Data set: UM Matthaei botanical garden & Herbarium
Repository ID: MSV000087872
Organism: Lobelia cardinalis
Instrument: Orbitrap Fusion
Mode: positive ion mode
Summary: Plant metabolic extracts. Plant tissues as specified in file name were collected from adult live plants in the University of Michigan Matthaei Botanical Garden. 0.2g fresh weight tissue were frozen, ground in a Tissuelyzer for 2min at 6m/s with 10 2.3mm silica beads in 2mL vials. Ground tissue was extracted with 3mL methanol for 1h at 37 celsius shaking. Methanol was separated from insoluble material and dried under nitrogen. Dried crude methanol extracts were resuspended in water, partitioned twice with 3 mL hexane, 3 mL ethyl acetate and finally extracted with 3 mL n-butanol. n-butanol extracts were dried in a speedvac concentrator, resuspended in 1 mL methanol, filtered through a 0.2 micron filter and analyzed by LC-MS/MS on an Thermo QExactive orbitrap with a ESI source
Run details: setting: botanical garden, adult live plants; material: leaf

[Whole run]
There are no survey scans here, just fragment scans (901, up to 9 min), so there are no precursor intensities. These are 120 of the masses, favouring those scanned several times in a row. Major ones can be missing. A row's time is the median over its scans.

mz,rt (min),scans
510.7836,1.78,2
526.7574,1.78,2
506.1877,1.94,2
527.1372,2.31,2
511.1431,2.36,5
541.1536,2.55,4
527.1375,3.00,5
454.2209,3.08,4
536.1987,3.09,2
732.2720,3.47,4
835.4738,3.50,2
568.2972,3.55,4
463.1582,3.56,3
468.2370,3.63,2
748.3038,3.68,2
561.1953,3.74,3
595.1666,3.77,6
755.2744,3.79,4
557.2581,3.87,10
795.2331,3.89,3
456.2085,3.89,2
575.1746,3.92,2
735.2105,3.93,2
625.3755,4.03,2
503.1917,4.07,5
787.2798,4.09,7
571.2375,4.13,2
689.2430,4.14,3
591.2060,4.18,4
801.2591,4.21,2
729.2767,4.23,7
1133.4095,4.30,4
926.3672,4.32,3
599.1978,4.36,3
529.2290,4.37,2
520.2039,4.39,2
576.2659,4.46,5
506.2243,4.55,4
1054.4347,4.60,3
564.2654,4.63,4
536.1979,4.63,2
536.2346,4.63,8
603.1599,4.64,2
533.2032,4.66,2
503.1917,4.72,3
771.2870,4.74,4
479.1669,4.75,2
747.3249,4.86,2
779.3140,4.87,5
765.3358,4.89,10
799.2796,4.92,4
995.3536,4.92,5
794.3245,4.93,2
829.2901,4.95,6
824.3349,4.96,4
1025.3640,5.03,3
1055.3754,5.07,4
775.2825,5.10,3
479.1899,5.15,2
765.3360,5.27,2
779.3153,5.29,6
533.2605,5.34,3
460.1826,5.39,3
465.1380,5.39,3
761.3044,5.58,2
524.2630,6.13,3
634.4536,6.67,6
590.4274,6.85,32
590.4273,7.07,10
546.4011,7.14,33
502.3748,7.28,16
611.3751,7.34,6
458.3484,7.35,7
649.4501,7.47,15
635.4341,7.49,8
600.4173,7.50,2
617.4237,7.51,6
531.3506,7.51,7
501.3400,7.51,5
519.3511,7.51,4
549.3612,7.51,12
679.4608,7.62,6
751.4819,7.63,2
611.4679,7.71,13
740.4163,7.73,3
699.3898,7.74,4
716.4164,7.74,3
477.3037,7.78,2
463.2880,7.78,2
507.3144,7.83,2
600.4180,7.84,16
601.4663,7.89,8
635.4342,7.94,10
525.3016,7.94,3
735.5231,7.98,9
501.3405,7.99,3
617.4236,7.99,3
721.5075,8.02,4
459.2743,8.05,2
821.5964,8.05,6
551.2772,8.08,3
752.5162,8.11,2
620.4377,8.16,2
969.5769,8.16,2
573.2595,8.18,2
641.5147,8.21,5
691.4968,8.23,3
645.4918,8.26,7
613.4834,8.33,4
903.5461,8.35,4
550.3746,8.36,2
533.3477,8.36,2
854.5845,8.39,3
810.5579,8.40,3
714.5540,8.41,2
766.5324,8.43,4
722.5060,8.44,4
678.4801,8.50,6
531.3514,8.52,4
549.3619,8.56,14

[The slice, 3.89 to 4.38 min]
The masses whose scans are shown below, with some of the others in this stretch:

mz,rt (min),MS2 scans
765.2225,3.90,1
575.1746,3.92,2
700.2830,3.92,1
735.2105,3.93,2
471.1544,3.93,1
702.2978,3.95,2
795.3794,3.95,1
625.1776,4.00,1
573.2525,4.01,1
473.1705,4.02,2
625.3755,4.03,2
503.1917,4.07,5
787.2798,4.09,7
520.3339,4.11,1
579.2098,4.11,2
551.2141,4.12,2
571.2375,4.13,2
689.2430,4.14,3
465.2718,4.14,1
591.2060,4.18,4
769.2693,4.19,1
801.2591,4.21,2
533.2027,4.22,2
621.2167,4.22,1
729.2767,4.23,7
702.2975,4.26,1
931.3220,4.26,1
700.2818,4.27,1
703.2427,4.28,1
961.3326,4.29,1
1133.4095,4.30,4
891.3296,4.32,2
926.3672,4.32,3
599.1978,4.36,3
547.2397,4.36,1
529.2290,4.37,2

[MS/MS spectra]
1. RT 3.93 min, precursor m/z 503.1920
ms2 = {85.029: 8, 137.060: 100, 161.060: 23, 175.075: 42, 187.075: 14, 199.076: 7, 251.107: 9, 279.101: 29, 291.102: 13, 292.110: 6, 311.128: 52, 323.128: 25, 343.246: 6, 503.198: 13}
Ion formula C26H31O10+; adduct and structure open.
Peaks: 85.029 C4H5O2+; 137.060 C8H9O2+; 161.060 C10H9O2+; 175.075 C11H11O2+; 187.075 C12H11O2+; 199.076 C13H11O2+; 251.107 C17H15O2+; 279.101 C18H15O3+; 291.102 C19H15O3+; 311.128 C19H19O4+; 323.128 C20H19O4+

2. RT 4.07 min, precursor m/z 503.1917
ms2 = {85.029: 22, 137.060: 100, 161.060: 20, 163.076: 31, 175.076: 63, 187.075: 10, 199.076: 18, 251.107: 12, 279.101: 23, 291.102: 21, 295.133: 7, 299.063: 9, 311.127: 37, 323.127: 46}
Ion formula C26H31O10+; adduct and structure open.
Peaks: 85.029 C4H5O2+; 137.060 C8H9O2+; 161.060 C10H9O2+; 163.076 C10H11O2+; 175.076 C11H11O2+; 187.075 C12H11O2+; 199.076 C13H11O2+; 251.107 C17H15O2+; 279.101 C18H15O3+; 291.102 C19H15O3+; 295.133 C19H19O3+; 311.127 C19H19O4+; 323.127 C20H19O4+

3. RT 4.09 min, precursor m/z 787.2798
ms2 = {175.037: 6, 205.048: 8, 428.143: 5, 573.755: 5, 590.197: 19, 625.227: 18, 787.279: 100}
Ion formula probably C37H48NaO17+. A better scan would help confirm this.
Peaks: 175.037 C8H8NaO3+; 590.197 C27H35NaO13+•; 625.227 C31H38NaO12+; 787.279 C37H48NaO17+ precursor

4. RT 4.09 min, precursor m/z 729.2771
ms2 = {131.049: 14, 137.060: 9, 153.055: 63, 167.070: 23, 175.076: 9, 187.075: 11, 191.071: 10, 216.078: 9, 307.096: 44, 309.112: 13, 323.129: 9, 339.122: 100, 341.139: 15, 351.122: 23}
Ion formula C37H45O15+; adduct and structure open.
Peaks: 131.049 C9H7O+; 137.060 C8H9O2+; 153.055 C8H9O3+; 167.070 C9H11O3+; 175.076 C11H11O2+; 187.075 C12H11O2+; 191.071 C11H11O3+; 307.096 C19H15O4+; 309.112 C19H17O4+; 323.129 C20H19O4+; 339.122 C20H19O5+; 341.139 C20H21O5+; 351.122 C21H19O5+

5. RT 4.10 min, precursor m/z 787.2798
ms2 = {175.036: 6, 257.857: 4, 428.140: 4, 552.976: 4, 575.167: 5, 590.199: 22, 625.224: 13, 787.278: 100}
C37H48NaO17+; most likely C37H48O17 as [M+Na]+. No structure assigned. A better scan would help confirm this.
Peaks: 175.036 C8H8NaO3+; 625.224 C31H38NaO12+; 787.278 C37H48NaO17+ precursor

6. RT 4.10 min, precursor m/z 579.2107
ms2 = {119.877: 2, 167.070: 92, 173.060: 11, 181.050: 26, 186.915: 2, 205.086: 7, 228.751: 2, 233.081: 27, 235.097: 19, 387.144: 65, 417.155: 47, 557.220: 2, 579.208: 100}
Ion formula C28H35O13+; adduct and structure open. Class: Lignan glycosides.
Chance of each structure for C28H36O14 [M+H-H2O]+: 15% COc1cc(C2OCC3(OC4OC(CO)C(O)C(O)C4O)C(c4cc(OC)c(O)c(OC)c4)OCC23)cc(OC)c1O; 85% other
Peaks: 167.070 C9H11O3+; 173.060 C11H9O2+; 181.050 C9H9O4+; 205.086 C12H13O3+; 233.081 C13H13O4+; 235.097 C13H15O4+; 387.144 C21H23O7+; 417.155 C22H25O8+; 579.208 C28H35O13+ precursor

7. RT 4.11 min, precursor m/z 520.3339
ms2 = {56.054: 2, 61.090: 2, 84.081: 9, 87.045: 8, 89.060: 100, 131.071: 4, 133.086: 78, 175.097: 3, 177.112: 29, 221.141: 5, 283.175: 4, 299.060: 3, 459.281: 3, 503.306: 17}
Ion formula C22H50NO12+; adduct and structure open. Class: Organooxygen compounds.
Peaks: 87.045 C4H7O2+; 89.060 C4H9O2+; 131.071 C6H11O3+; 133.086 C6H13O3+; 177.112 C8H17O4+; 503.306 C22H47O12+ loss of NH3

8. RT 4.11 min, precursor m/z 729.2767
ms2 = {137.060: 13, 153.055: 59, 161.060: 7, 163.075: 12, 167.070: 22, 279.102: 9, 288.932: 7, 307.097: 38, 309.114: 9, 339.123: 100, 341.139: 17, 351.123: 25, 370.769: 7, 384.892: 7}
Ion formula C37H45O15+; adduct and structure open.
Peaks: 137.060 C8H9O2+; 153.055 C8H9O3+; 161.060 C10H9O2+; 163.075 C10H11O2+; 167.070 C9H11O3+; 279.102 C18H15O3+; 307.097 C19H15O4+; 309.114 C19H17O4+; 339.123 C20H19O5+; 341.139 C20H21O5+; 351.123 C21H19O5+

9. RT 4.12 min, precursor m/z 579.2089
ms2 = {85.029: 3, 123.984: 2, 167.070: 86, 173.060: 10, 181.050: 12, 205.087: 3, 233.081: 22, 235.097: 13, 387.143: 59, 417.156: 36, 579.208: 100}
Ion formula C28H35O13+; adduct and structure open. Class: Lignan glycosides.
Chance of each structure for C28H36O14 [M+H-H2O]+: 15% COc1cc(C2OCC3(OC4OC(CO)C(O)C(O)C4O)C(c4cc(OC)c(O)c(OC)c4)OCC23)cc(OC)c1O; 85% other
Peaks: 167.070 C9H11O3+; 173.060 C11H9O2+; 181.050 C9H9O4+; 233.081 C13H13O4+; 235.097 C13H15O4+; 387.143 C21H23O7+; 417.156 C22H25O8+; 579.208 C28H35O13+ precursor

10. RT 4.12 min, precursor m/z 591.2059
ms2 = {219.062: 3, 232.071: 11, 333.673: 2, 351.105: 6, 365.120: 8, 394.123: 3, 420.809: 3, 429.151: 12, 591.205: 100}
[M+Na]+ of C27H36O13; a weak lead is Citrusin B, COc1cc(C(O)C(CO)Oc2c(OC)cc(C=CCO)cc2OC)ccc1OC1OC(CO)C(O)C(O)C1O or something close to it. Class: Lignan glycosides.
Peaks: 219.062 C10H12NaO4+; 232.071 C11H13NaO4+•; 351.105 C15H20NaO8+; 365.120 C16H22NaO8+; 394.123 C17H23NaO9+•; 429.151 C21H26NaO8+; 591.205 C27H36NaO13+ precursor

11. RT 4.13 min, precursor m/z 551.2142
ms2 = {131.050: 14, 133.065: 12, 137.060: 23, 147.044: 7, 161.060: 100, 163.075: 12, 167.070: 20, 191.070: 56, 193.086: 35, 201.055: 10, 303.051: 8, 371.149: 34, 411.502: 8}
C27H35O12+; most likely C27H34O12 as [M+H]+. No structure assigned.
Peaks: 131.050 C9H7O+; 133.065 C9H9O+; 137.060 C8H9O2+; 147.044 C9H7O2+; 161.060 C10H9O2+; 163.075 C10H11O2+; 167.070 C9H11O3+; 191.070 C11H11O3+; 193.086 C11H13O3+; 201.055 C12H9O3+; 303.051 C15H11O7+; 371.149 C21H23O6+

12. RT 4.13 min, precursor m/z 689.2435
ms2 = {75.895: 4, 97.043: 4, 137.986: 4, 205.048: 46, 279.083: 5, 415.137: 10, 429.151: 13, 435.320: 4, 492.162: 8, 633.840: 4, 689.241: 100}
C32H42NaO15+; most likely C32H42O15 as [M+Na]+. No structure assigned.
Chance of each structure for C32H42O15 [M+Na]+: 13% COc1cc(C(O)C(CO)Oc2c(OC)cc(C(O)C(CO)Oc3c(OC)cc(C(O)C(O)CO)cc3OC)cc2OC)ccc1O (in silico); 87% other
Peaks: 205.048 C9H10NaO4+; 429.151 C21H26NaO8+; 689.241 C32H42NaO15+ precursor

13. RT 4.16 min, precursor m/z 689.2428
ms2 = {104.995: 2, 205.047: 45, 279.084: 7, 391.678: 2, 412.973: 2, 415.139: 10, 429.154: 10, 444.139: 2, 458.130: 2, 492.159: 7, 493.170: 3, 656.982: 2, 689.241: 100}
C32H42NaO15+; most likely C32H42O15 as [M+Na]+. No structure assigned.
Chance of each structure for C32H42O15 [M+Na]+: 13% COc1cc(C(O)C(CO)Oc2c(OC)cc(C(O)C(CO)Oc3c(OC)cc(C(O)C(O)CO)cc3OC)cc2OC)ccc1O (in silico); 87% other
Peaks: 104.995 C4H2NaO2+; 205.047 C9H10NaO4+; 279.084 C12H16NaO6+; 492.159 C22H29NaO11+•; 689.241 C32H42NaO15+ precursor

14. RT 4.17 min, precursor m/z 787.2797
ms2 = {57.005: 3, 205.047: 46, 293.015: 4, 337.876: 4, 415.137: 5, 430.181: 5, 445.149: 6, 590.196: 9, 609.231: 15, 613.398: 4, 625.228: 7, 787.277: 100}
C37H48NaO17+; most likely C37H48O17 as [M+Na]+. No structure assigned. A better scan would help confirm this.
Peaks: 205.047 C9H10NaO4+; 293.015 C9H9O11+; 415.137 C20H24NaO8+; 590.196 C27H35NaO13+•; 787.277 C37H48NaO17+ precursor

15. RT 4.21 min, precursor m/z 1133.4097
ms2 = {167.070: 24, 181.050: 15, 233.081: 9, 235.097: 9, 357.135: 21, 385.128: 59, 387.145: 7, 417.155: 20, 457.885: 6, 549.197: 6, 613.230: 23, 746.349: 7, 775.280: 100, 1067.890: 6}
C54H69O26+; most likely C27H34O13 as [2M+H]+. No structure assigned. This ion alone may not settle the call.
Peaks: 167.070 C9H11O3+; 181.050 C9H9O4+; 233.081 C13H13O4+; 235.097 C13H15O4+; 357.135 C20H21O6+; 385.128 C21H21O7+; 387.145 C21H23O7+; 417.155 C22H25O8+; 775.280 C38H47O17+

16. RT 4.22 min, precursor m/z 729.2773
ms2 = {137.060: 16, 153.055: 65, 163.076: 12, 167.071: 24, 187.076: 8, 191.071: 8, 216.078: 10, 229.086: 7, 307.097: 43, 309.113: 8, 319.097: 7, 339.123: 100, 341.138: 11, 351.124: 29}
Ion formula C37H45O15+; adduct and structure open.
Peaks: 137.060 C8H9O2+; 153.055 C8H9O3+; 163.076 C10H11O2+; 167.071 C9H11O3+; 187.076 C12H11O2+; 191.071 C11H11O3+; 216.078 C13H12O3+•; 229.086 C14H13O3+; 307.097 C19H15O4+; 309.113 C19H17O4+; 319.097 C20H15O4+; 339.123 C20H19O5+; 341.138 C20H21O5+; 351.124 C21H19O5+

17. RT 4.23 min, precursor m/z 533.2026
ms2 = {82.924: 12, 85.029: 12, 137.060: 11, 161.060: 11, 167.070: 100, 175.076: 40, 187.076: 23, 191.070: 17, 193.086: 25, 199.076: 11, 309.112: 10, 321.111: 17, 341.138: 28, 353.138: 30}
[M+H-H2O]+ of C27H34O12; a weak lead is COc1cc(C2Oc3c(OC)cc(C=CCO)cc3C2COC2OC(CO)C(O)C(O)C2O)cc(OC)c1O or something close to it. Class: 2-arylbenzofuran flavonoids.
Peaks: 85.029 C4H5O2+; 137.060 C8H9O2+; 161.060 C10H9O2+; 167.070 C9H11O3+; 175.076 C11H11O2+; 187.076 C12H11O2+; 191.070 C11H11O3+; 193.086 C11H13O3+; 199.076 C13H11O2+; 309.112 C19H17O4+; 321.111 C20H17O4+; 341.138 C20H21O5+; 353.138 C21H21O5+

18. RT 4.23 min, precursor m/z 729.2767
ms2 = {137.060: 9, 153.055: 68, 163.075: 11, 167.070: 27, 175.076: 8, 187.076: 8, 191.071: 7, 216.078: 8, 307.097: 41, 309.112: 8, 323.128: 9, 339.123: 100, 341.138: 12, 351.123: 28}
Ion formula C37H45O15+; adduct and structure open.
Peaks: 137.060 C8H9O2+; 153.055 C8H9O3+; 163.075 C10H11O2+; 167.070 C9H11O3+; 175.076 C11H11O2+; 187.076 C12H11O2+; 191.071 C11H11O3+; 307.097 C19H15O4+; 309.112 C19H17O4+; 323.128 C20H19O4+; 339.123 C20H19O5+; 341.138 C20H21O5+; 351.123 C21H19O5+

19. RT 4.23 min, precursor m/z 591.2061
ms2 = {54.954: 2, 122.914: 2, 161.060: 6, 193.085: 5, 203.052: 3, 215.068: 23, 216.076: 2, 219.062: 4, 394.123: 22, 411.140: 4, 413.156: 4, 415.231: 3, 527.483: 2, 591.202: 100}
[M+Na]+ of C27H36O13; a weak lead is COc1cc(C(O)C(CO)Oc2c(OC)cc(C=CCOC3OC(CO)C(O)C(O)C3O)cc2OC)ccc1O or something close to it.
Chance of each structure for C27H36O13 [M+Na]+: 32% COc1cc(C(O)C(CO)Oc2c(OC)cc(C=CCOC3OC(CO)C(O)C(O)C3O)cc2OC)ccc1O; 68% other
Peaks: 161.060 C10H9O2+; 193.085 C11H13O3+; 203.052 C6H12NaO6+; 215.068 C11H12NaO3+; 394.123 C17H23NaO9+•; 411.140 C21H24NaO7+; 413.156 C21H26NaO7+; 591.202 C27H36NaO13+ precursor

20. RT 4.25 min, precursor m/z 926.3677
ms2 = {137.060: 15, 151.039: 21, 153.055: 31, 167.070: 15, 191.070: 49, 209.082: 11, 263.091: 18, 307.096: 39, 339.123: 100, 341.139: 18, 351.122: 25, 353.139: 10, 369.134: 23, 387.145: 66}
Ion formula probably C43H60NO21+.
Peaks: 137.060 C8H9O2+; 151.039 C8H7O3+; 153.055 C8H9O3+; 167.070 C9H11O3+; 191.070 C11H11O3+; 209.082 C11H13O4+; 263.091 C14H15O5+; 307.096 C19H15O4+; 339.123 C20H19O5+; 341.139 C20H21O5+; 351.122 C21H19O5+; 353.139 C21H21O5+; 369.134 C21H21O6+; 387.145 C21H23O7+

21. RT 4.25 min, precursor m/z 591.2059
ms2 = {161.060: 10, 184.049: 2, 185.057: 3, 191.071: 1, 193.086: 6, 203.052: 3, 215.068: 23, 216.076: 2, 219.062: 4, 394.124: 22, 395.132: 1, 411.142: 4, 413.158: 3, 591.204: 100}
[M+Na]+ of C27H36O13; a weak lead is COc1cc(C(O)C(CO)Oc2c(OC)cc(C=CCOC3OC(CO)C(O)C(O)C3O)cc2OC)ccc1O or something close to it.
Chance of each structure for C27H36O13 [M+Na]+: 32% COc1cc(C(O)C(CO)Oc2c(OC)cc(C=CCOC3OC(CO)C(O)C(O)C3O)cc2OC)ccc1O; 68% other
Peaks: 161.060 C10H9O2+; 185.057 C10H10NaO2+; 191.071 C11H11O3+; 193.086 C11H13O3+; 203.052 C6H12NaO6+; 215.068 C11H12NaO3+; 219.062 C10H12NaO4+; 394.124 C17H23NaO9+•; 395.132 C17H24NaO9+; 411.142 C21H24NaO7+; 591.204 C27H36NaO13+ precursor

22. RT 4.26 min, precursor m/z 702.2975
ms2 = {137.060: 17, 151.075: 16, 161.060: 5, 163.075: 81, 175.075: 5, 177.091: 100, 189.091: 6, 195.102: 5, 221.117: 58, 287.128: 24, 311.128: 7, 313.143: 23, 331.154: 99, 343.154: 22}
C32H48NO16+; most likely C32H44O16 as [M+NH4]+. No structure assigned. Class: 2-arylbenzofuran flavonoids.
Peaks: 137.060 C8H9O2+; 151.075 C9H11O2+; 161.060 C10H9O2+; 163.075 C10H11O2+; 175.075 C11H11O2+; 177.091 C11H13O2+; 189.091 C12H13O2+; 195.102 C11H15O3+; 221.117 C13H17O3+; 287.128 C17H19O4+; 311.128 C19H19O4+; 313.143 C19H21O4+; 331.154 C19H23O5+; 343.154 C20H23O5+

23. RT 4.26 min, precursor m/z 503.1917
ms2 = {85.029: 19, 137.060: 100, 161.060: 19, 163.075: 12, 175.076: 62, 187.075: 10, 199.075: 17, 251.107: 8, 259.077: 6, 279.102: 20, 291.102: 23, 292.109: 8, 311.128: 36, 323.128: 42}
Ion formula C26H31O10+; adduct and structure open.
Peaks: 85.029 C4H5O2+; 137.060 C8H9O2+; 161.060 C10H9O2+; 163.075 C10H11O2+; 175.076 C11H11O2+; 187.075 C12H11O2+; 199.075 C13H11O2+; 251.107 C17H15O2+; 259.077 C18H11O2+; 279.102 C18H15O3+; 291.102 C19H15O3+; 311.128 C19H19O4+; 323.128 C20H19O4+

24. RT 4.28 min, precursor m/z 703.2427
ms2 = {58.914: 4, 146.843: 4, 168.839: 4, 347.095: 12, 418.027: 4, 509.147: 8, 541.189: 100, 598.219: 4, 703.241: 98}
Ion formula probably C29H44NaO18+.
Peaks: 347.095 C12H20NaO10+; 509.147 C18H30NaO15+; 541.189 C23H34NaO13+; 703.241 C29H44NaO18+ precursor

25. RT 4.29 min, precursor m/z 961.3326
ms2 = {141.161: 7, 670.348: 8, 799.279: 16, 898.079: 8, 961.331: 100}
C44H58NaO22+; most likely C44H58O22 as [M+Na]+. No structure assigned. Class: Lignan glycosides. This ion alone may not settle the call.
Peaks: 799.279 C38H48NaO17+; 961.331 C44H58NaO22+ precursor

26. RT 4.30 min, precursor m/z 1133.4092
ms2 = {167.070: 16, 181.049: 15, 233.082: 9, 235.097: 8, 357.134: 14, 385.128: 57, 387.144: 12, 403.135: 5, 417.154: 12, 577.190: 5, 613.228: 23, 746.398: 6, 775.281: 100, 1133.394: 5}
C54H69O26+; most likely C27H34O13 as [2M+H]+. No structure assigned. This ion alone may not settle the call.
Peaks: 167.070 C9H11O3+; 181.049 C9H9O4+; 233.082 C13H13O4+; 235.097 C13H15O4+; 357.134 C20H21O6+; 385.128 C21H21O7+; 387.144 C21H23O7+; 403.135 C28H19O3+; 417.154 C22H25O8+; 775.281 C38H47O17+

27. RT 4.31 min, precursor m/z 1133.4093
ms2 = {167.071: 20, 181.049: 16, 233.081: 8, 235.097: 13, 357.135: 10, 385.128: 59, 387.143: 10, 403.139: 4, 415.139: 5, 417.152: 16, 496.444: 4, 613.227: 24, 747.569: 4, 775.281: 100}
C54H69O26+; most likely C27H34O13 as [2M+H]+. No structure assigned. This ion alone may not settle the call.
Peaks: 167.071 C9H11O3+; 181.049 C9H9O4+; 233.081 C13H13O4+; 235.097 C13H15O4+; 357.135 C20H21O6+; 385.128 C21H21O7+; 387.143 C21H23O7+; 403.139 C21H23O8+; 415.139 C22H23O8+; 775.281 C38H47O17+

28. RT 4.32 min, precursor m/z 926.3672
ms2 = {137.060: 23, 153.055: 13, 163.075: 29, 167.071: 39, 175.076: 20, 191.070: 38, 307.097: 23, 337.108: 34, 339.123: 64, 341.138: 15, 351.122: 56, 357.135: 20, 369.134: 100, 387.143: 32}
C43H60NO21+; most likely C43H56O21 as [M+NH4]+. No structure assigned.
Peaks: 137.060 C8H9O2+; 153.055 C8H9O3+; 163.075 C10H11O2+; 167.071 C9H11O3+; 175.076 C11H11O2+; 191.070 C11H11O3+; 307.097 C19H15O4+; 337.108 C20H17O5+; 339.123 C20H19O5+; 341.138 C20H21O5+; 351.122 C21H19O5+; 357.135 C20H21O6+; 369.134 C21H21O6+; 387.143 C21H23O7+

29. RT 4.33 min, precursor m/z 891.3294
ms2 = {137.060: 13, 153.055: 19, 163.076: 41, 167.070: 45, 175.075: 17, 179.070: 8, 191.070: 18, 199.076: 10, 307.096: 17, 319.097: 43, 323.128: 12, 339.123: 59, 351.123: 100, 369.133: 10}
Appears at about the same time as scan 28, and together they fit one molecule, C43H56O21, as [M+NH4]+ there and [M+H-H2O]+ here. The ion is then C43H55O20+.
Peaks: 137.060 C8H9O2+; 153.055 C8H9O3+; 163.076 C10H11O2+; 167.070 C9H11O3+; 175.075 C11H11O2+; 179.070 C10H11O3+; 191.070 C11H11O3+; 199.076 C13H11O2+; 307.096 C19H15O4+; 319.097 C20H15O4+; 323.128 C20H19O4+; 339.123 C20H19O5+; 351.123 C21H19O5+; 369.133 C21H21O6+

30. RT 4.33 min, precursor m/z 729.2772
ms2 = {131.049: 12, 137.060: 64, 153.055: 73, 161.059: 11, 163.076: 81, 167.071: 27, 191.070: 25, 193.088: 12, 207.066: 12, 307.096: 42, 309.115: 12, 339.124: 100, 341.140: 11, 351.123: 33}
Ion formula probably C37H45O15+. A better scan would help confirm this.
Peaks: 131.049 C9H7O+; 137.060 C8H9O2+; 153.055 C8H9O3+; 161.059 C10H9O2+; 163.076 C10H11O2+; 167.071 C9H11O3+; 191.070 C11H11O3+; 207.066 C11H11O4+; 307.096 C19H15O4+; 339.124 C20H19O5+; 341.140 C20H21O5+; 351.123 C21H19O5+

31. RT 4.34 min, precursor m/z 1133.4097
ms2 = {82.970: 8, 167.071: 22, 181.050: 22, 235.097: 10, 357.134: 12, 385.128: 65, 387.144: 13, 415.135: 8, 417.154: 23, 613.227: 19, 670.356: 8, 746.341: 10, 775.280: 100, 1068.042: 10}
C54H69O26+; most likely C27H34O13 as [2M+H]+. No structure assigned. Class: Lignan glycosides. This ion alone may not settle the call.
Peaks: 167.071 C9H11O3+; 181.050 C9H9O4+; 235.097 C13H15O4+; 357.134 C20H21O6+; 385.128 C21H21O7+; 387.144 C21H23O7+; 415.135 C29H19O3+; 417.154 C22H25O8+; 775.280 C38H47O17+

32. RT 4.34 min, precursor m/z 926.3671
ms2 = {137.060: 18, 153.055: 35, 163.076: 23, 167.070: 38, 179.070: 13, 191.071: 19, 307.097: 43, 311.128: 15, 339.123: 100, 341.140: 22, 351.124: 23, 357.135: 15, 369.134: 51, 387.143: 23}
Ion formula probably C43H60NO21+.
Peaks: 137.060 C8H9O2+; 153.055 C8H9O3+; 163.076 C10H11O2+; 167.070 C9H11O3+; 179.070 C10H11O3+; 191.071 C11H11O3+; 307.097 C19H15O4+; 311.128 C19H19O4+; 339.123 C20H19O5+; 341.140 C20H21O5+; 351.124 C21H19O5+; 357.135 C20H21O6+; 369.134 C21H21O6+; 387.143 C21H23O7+

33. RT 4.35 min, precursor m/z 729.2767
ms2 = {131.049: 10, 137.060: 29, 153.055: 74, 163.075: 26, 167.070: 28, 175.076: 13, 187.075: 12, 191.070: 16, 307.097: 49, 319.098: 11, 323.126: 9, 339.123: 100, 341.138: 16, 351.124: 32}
Ion formula C37H45O15+; adduct and structure open.
Peaks: 131.049 C9H7O+; 137.060 C8H9O2+; 153.055 C8H9O3+; 163.075 C10H11O2+; 167.070 C9H11O3+; 175.076 C11H11O2+; 187.075 C12H11O2+; 191.070 C11H11O3+; 307.097 C19H15O4+; 319.098 C20H15O4+; 339.123 C20H19O5+; 341.138 C20H21O5+; 351.124 C21H19O5+

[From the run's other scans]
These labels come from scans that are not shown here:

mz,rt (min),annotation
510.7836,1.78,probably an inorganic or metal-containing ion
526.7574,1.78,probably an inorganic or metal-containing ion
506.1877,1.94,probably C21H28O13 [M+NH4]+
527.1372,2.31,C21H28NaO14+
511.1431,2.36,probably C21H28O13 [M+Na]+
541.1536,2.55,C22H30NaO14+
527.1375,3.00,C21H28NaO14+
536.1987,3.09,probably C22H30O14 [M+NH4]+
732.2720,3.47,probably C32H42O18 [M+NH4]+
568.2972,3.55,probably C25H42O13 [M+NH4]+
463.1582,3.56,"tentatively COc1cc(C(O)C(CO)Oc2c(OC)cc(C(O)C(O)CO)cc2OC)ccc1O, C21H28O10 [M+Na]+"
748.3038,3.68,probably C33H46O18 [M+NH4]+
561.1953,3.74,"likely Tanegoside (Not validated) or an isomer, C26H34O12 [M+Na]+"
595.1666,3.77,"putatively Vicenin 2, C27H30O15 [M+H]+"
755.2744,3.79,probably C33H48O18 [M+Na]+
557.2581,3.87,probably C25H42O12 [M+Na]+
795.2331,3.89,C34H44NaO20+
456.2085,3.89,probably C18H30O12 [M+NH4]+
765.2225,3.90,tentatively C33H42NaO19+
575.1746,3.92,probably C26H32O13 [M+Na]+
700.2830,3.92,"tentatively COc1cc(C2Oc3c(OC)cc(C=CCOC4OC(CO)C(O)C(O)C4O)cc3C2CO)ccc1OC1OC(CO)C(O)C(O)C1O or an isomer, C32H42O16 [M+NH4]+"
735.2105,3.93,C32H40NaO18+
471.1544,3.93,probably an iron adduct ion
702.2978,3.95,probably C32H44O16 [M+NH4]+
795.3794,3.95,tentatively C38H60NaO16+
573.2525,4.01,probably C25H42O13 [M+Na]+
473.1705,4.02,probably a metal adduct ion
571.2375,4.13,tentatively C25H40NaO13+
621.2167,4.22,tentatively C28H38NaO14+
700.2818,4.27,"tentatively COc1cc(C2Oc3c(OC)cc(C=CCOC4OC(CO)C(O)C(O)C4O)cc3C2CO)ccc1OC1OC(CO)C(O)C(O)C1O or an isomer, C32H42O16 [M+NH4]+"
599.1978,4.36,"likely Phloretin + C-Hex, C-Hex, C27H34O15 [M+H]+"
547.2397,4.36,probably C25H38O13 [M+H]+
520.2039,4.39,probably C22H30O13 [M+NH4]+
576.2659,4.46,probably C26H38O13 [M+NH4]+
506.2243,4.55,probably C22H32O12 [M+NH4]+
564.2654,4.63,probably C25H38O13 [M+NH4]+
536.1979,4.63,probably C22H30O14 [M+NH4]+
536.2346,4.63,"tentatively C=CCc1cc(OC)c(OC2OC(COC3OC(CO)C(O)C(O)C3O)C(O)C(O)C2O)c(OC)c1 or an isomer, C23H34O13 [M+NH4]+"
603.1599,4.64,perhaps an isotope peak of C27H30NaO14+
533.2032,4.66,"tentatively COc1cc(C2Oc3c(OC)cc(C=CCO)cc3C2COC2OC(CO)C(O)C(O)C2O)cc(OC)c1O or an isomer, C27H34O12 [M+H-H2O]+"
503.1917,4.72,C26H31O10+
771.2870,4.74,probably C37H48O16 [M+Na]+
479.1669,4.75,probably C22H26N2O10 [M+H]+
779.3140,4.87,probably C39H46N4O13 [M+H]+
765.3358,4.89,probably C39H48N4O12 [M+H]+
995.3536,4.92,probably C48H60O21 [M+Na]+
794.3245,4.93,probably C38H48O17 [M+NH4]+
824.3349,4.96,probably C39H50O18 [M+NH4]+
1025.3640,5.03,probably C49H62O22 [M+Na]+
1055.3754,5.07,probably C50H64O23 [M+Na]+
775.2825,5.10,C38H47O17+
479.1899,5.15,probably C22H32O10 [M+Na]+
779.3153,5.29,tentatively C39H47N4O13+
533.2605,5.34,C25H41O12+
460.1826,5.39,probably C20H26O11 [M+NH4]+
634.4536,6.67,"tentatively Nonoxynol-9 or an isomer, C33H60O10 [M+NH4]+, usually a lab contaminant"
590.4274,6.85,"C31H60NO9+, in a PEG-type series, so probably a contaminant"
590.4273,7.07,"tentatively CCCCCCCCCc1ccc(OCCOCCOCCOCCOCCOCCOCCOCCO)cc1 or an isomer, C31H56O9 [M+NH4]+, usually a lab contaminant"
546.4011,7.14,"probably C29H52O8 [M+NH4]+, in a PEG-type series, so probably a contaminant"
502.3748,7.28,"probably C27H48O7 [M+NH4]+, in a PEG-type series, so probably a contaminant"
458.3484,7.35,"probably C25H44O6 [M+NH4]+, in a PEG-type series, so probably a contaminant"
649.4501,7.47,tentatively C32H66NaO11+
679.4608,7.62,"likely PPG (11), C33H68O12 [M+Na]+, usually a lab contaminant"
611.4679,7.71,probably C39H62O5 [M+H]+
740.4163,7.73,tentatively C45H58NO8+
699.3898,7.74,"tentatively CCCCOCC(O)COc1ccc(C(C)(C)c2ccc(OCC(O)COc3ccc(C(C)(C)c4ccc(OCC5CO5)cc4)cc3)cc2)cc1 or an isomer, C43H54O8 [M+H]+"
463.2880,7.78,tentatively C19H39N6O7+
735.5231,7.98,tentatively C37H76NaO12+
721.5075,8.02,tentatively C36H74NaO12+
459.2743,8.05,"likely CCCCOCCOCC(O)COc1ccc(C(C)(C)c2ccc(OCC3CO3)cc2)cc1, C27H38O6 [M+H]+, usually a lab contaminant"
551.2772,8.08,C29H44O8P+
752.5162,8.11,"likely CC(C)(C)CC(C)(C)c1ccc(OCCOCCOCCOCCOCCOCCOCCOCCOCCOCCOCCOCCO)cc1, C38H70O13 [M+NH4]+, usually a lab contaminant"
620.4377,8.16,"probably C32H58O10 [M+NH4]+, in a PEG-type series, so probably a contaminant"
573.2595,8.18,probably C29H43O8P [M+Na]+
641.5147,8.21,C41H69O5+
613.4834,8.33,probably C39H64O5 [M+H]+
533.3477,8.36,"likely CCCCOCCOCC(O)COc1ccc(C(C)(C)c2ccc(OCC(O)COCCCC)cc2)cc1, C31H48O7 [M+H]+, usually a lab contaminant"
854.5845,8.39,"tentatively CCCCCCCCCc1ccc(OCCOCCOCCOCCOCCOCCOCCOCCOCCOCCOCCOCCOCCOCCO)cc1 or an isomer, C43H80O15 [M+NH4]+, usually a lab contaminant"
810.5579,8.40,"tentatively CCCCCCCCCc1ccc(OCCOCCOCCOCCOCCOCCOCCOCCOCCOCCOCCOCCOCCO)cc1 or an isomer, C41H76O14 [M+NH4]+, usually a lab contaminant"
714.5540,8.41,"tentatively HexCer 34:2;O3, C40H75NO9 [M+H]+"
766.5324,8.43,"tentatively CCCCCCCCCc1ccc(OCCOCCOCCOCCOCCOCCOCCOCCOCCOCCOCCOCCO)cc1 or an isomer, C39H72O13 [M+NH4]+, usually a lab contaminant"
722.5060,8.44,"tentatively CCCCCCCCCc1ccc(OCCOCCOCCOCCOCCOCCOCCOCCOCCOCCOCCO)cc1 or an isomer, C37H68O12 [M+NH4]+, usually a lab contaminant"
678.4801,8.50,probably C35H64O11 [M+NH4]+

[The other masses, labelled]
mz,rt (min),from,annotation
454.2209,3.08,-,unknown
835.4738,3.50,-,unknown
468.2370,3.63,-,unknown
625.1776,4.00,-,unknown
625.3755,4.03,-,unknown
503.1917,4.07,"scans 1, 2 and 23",C26H31O10+
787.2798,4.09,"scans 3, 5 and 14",probably C37H48O17 [M+Na]+
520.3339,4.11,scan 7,C22H50NO12+
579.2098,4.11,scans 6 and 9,C28H35O13+
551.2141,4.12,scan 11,probably C27H34O12 [M+H]+
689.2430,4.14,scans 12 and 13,probably C32H42O15 [M+Na]+
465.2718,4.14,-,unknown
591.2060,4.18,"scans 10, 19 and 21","tentatively Citrusin B or an isomer, C27H36O13 [M+Na]+"
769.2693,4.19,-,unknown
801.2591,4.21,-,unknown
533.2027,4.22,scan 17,"tentatively COc1cc(C2Oc3c(OC)cc(C=CCO)cc3C2COC2OC(CO)C(O)C(O)C2O)cc(OC)c1O or an isomer, C27H34O12 [M+H-H2O]+"
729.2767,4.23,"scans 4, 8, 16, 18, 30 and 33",C37H45O15+
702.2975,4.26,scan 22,probably C32H44O16 [M+NH4]+
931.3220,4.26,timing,probably [M+Na]+ of the molecule that gives 926.3672 (C43H56O21)
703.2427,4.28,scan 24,tentatively C29H44NaO18+
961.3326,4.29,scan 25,probably C44H58O22 [M+Na]+
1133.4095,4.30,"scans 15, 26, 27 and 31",probably C27H34O13 [2M+H]+
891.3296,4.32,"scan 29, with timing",probably [M+H-H2O]+ of the molecule that gives 926.3672 (C43H56O21)
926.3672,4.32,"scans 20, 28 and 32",probably C43H56O21 [M+NH4]+
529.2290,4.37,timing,probably [M+H-H2O]+ of the molecule that gives 547.2397 (C25H38O13)
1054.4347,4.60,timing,probably [2M+NH4]+ of the molecule that gives 536.2346 (C23H34O13)
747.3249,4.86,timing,probably [M+H-H2O]+ of the molecule that gives 765.3358 (C39H48N4O12)
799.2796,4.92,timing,probably [M+Na]+ of the molecule that gives 794.3245 (C38H48O17)
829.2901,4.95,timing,probably [M+Na]+ of the molecule that gives 824.3349 (C39H50O18)
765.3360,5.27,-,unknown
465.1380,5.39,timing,probably [M+Na]+ of the molecule that gives 460.1826 (C20H26O11)
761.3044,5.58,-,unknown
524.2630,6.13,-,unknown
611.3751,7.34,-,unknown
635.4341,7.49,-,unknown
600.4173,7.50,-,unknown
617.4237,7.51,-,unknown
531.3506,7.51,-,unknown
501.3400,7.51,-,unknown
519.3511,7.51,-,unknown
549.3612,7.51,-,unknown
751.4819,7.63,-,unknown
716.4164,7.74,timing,probably [M+NH4]+ of the molecule that gives 699.3898 (C43H54O8)
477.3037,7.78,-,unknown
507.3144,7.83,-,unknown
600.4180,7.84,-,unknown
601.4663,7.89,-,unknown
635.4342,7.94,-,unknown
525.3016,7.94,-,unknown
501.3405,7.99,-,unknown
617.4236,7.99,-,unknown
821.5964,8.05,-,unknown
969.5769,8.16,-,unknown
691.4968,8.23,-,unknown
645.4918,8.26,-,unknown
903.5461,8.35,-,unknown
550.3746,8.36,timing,"probably [M+NH4]+ of the molecule that gives 533.3477 (C31H48O7), usually a lab contaminant"
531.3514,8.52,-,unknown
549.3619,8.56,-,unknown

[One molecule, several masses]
- At 4.32 min, 3 masses probably come from one molecule, C43H56O21: 926.3672 [M+NH4]+, 931.3220 [M+Na]+ and 891.3296 [M+H-H2O]+.
- At 4.36 min, 2 masses probably come from one molecule, C25H38O13: 547.2397 [M+H]+ and 529.2290 [M+H-H2O]+.
- At 4.63 min, 2 masses probably come from one molecule, tentatively C=CCc1cc(OC)c(OC2OC(COC3OC(CO)C(O)C(O)C3O)C(O)C(O)C2O)c(OC)c1 or an isomer (C23H34O13): 536.2346 [M+NH4]+ and 1054.4347 [2M+NH4]+.
- At 4.89 min, 2 masses probably come from one molecule, C39H48N4O12: 765.3358 [M+H]+ and 747.3249 [M+H-H2O]+.
- At 4.93 min, 2 masses probably come from one molecule, C38H48O17: 794.3245 [M+NH4]+ and 799.2796 [M+Na]+.
- At 4.96 min, 2 masses probably come from one molecule, C39H50O18: 824.3349 [M+NH4]+ and 829.2901 [M+Na]+.
- At 5.39 min, 2 masses probably come from one molecule, C20H26O11: 460.1826 [M+NH4]+ and 465.1380 [M+Na]+.
- At 7.74 min, 2 masses probably come from one molecule, tentatively CCCCOCC(O)COc1ccc(C(C)(C)c2ccc(OCC(O)COc3ccc(C(C)(C)c4ccc(OCC5CO5)cc4)cc3)cc2)cc1 or an isomer (C43H54O8): 699.3898 [M+H]+ and 716.4164 [M+NH4]+.
- At 8.36 min, 2 masses probably come from one molecule, likely CCCCOCCOCC(O)COc1ccc(C(C)(C)c2ccc(OCC(O)COCCCC)cc2)cc1 (C31H48O7), usually a lab contaminant: 533.3477 [M+H]+ and 550.3746 [M+NH4]+.